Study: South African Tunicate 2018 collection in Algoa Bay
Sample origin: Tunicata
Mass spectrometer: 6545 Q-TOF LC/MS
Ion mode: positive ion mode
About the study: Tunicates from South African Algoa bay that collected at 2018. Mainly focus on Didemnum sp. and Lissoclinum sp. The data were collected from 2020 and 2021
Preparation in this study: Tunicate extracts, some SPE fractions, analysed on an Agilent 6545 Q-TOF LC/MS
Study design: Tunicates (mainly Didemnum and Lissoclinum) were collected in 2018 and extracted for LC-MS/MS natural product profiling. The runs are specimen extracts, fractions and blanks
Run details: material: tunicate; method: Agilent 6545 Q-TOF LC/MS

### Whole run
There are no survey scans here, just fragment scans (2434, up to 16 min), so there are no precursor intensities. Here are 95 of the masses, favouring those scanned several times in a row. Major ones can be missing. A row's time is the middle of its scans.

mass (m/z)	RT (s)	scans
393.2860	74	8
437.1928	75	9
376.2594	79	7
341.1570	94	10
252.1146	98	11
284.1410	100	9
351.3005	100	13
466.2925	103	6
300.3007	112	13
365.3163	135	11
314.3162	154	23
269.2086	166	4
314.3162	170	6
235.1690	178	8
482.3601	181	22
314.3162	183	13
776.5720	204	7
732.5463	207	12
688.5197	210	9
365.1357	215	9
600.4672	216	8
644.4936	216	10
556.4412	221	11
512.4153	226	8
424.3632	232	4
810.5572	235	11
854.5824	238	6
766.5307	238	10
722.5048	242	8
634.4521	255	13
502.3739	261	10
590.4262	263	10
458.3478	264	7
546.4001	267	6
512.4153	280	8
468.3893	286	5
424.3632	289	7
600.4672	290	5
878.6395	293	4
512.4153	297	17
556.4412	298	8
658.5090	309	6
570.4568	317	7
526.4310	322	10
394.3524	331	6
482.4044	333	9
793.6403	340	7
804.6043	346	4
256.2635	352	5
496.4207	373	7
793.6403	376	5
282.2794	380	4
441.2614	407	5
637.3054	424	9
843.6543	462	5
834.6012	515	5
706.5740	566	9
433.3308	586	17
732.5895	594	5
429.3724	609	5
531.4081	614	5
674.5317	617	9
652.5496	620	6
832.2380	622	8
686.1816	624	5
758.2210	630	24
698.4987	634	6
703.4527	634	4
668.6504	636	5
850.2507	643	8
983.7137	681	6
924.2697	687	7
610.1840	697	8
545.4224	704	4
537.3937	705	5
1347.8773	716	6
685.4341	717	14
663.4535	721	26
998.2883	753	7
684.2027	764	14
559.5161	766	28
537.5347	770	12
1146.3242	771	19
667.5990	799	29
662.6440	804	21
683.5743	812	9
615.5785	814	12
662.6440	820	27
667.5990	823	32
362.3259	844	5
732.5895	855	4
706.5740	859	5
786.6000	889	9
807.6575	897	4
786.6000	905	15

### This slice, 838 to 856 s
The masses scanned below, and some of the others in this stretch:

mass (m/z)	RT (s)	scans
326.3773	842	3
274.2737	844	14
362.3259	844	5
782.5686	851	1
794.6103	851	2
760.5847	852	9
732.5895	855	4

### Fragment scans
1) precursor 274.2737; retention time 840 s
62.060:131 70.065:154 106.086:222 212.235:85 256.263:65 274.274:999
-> Ion C16H36NO2+, likely [M+H]+ of C16H35NO2; structure open.
Candidates, with the chance of each: Lauryldiethanolamine, CCCCCCCCCCCCN(CCO)CCO as [M+H]+ 26%; Palmitic acid, CCCCCCCCCCCCCCCC(=O)O as [M+NH4]+ 6%; other 68%
Peak formulas, by exact mass: m/z 62.060 C2H8NO+; m/z 70.065 C4H8N+; m/z 106.086 C4H12NO2+; m/z 256.263 C16H34NO+; m/z 274.274 C16H36NO2+ (precursor)

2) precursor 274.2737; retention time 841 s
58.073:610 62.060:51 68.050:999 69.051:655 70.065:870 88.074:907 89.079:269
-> Ion C16H36NO2+, likely [M+H]+ of C16H35NO2; structure open.

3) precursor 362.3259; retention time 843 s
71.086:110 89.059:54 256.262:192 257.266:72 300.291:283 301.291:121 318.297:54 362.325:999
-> Ion C20H44NO4+, likely [M+H]+ of C20H43NO4; structure open. Likely class: Organonitrogen compounds.
Candidates for C20H43NO4 [M+H]+, with the chance of each: CCCCCCCCCCCCN(CCOCCO)CCOCCO 36%; other 64%
Peak formulas, by exact mass: m/z 71.086 C5H11+; m/z 256.262 C16H34NO+; m/z 300.291 C18H38NO2+; m/z 362.325 C20H44NO4+ (precursor)

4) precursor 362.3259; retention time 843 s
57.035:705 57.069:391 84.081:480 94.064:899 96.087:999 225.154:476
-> The ion is C20H44NO4+. This scan alone may not settle the call.

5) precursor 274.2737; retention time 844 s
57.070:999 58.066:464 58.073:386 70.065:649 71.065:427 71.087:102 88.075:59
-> The ion is C16H36NO2+.
Candidates, with the chance of each: Lauryldiethanolamine, CCCCCCCCCCCCN(CCO)CCO as [M+H]+ 15%; 2-[2-ethyldecyl(2-hydroxyethyl)amino]ethanol, CCCCCCCCC(CC)CN(CCO)CCO as [M+H]+ 5%; Palmitic acid, CCCCCCCCCCCCCCCC(=O)O as [M+NH4]+ 4%; other 76%
Peak formulas, by exact mass: m/z 57.070 C4H9+; m/z 58.066 C3H8N+; m/z 70.065 C4H8N+; m/z 88.075 C4H10NO+

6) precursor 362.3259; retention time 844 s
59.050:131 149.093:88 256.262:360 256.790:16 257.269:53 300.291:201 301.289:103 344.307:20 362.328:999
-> Best ion formula, uncertain: C20H44NO4+.
Candidates for C20H43NO4 [M+H]+, with the chance of each: CCCCCCCCCCCCN(CCOCCO)CCOCCO 42%; other 58%
Peak formulas, by exact mass: m/z 59.050 C3H7O+; m/z 256.262 C16H34NO+; m/z 300.291 C18H38NO2+; m/z 362.328 C20H44NO4+ (precursor)

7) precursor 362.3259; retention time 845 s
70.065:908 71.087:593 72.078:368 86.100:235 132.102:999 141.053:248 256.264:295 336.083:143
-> Best ion formula, uncertain: C20H44NO4+.
Peak formulas, by exact mass: m/z 70.065 C4H8N+; m/z 132.102 C6H14NO2+; m/z 256.264 C16H34NO+

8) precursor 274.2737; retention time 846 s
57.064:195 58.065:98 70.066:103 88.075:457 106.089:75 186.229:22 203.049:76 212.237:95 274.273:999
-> The ion is C16H36NO2+.
Peak formulas, by exact mass: m/z 58.065 C3H8N+; m/z 70.066 C4H8N+; m/z 88.075 C4H10NO+; m/z 212.237 C14H30N+; m/z 274.273 C16H36NO2+ (precursor)

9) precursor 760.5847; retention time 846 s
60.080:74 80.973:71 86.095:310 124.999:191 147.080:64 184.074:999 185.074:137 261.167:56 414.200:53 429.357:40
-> [M+H]+ of PC 34:1, C42H82NO8P (rule-based lipid annotation).
Peak formulas, by exact mass: m/z 60.080 C3H10N+; m/z 80.973 H2O3P+; m/z 86.095 C5H12N+; m/z 124.999 C2H6O4P+; m/z 147.080 C10H11O+; m/z 184.074 C5H15NO4P+; m/z 429.357 C25H49O5+

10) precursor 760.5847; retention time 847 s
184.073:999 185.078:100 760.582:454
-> PC 34:1, C42H82NO8P, [M+H]+; phosphatidylcholine by its class-specific fragments.
Peak formulas, by exact mass: m/z 184.073 C5H15NO4P+; m/z 760.582 C42H83NO8P+ (precursor)

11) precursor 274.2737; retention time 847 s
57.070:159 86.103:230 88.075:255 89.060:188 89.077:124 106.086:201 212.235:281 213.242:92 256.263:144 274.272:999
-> Losses from the precursor: H2O to 256.263. Small ions: 106.086 C4H12NO2+, 89.060 C4H9O2+, 88.075 C4H10NO+, 57.070 C4H9+. Often a marker: 89.060 (polyethylene glycol unit); isomers are possible.

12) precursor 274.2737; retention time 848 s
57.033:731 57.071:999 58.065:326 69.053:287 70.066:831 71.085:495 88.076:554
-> The ion is C16H36NO2+.
Peak formulas, by exact mass: m/z 57.033 C3H5O+; m/z 57.071 C4H9+; m/z 71.085 C5H11+

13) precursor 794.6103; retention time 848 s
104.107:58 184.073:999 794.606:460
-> ether phosphatidylcholine; PC O-38:5; C46H84NO7P; [M+H]+. Sum composition; the individual chains are not resolved.
Peak formulas, by exact mass: m/z 104.107 C5H14NO+; m/z 184.073 C5H15NO4P+; m/z 794.606 C46H85NO7P+ (precursor)

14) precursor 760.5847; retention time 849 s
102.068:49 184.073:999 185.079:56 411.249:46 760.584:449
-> Level 3: PC 34:1 | C42H82NO8P | [M+H]+. Only the total of carbons and double bonds is known.
Peak formulas, by exact mass: m/z 184.073 C5H15NO4P+; m/z 411.249 C19H40O7P+; m/z 760.584 C42H83NO8P+ (precursor)

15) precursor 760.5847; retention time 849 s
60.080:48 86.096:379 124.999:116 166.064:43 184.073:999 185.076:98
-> Level 3: PC 34:1 | C42H82NO8P | [M+H]+.
Peak formulas, by exact mass: m/z 60.080 C3H10N+; m/z 86.096 C5H12N+; m/z 124.999 C2H6O4P+; m/z 184.073 C5H15NO4P+

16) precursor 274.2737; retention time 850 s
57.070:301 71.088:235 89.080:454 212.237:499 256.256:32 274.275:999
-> The ion is C16H36NO2+.
Candidates, with the chance of each: Dodecyl isobutyrate, CCCCCCCCCCCCOC(=O)C(C)C as [M+NH4]+ 25%; 3-[dodecyl(methyl)amino]propane-1,1-diol, CCCCCCCCCCCCN(C)CCC(O)O as [M+H]+ 5%; other 70%
Peak formulas, by exact mass: m/z 57.070 C4H9+; m/z 212.237 C14H30N+; m/z 274.275 C16H36NO2+ (precursor)

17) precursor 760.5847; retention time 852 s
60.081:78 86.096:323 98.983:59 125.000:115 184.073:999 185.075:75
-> [M+H]+ of PC 34:1, C42H82NO8P (rule-based lipid annotation).
Peak formulas, by exact mass: m/z 60.081 C3H10N+; m/z 86.096 C5H12N+; m/z 98.983 H4O4P+; m/z 125.000 C2H6O4P+; m/z 184.073 C5H15NO4P+

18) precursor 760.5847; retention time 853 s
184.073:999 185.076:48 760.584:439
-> PC 34:1, C42H82NO8P, [M+H]+; phosphatidylcholine by its class-specific fragments.
Peak formulas, by exact mass: m/z 184.073 C5H15NO4P+; m/z 760.584 C42H83NO8P+ (precursor)

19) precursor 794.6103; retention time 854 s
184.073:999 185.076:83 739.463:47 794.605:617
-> ether phosphatidylcholine; PC O-38:5; C46H84NO7P; [M+H]+.
Peak formulas, by exact mass: m/z 184.073 C5H15NO4P+; m/z 794.605 C46H85NO7P+ (precursor)

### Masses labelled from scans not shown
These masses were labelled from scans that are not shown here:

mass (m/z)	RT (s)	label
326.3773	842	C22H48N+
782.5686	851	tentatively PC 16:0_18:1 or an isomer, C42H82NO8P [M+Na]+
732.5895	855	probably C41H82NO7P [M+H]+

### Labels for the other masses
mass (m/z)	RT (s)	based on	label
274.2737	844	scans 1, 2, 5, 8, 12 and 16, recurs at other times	probably C16H35NO2 [M+H]+ (perhaps background, or a peak's tail)
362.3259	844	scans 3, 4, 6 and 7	probably C20H43NO4 [M+H]+
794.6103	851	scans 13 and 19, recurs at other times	PC O-38:5, C46H84NO7P [M+H]+ (perhaps background, or a peak's tail)
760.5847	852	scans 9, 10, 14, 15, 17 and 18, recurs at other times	PC 34:1, C42H82NO8P [M+H]+ (perhaps background, or a peak's tail)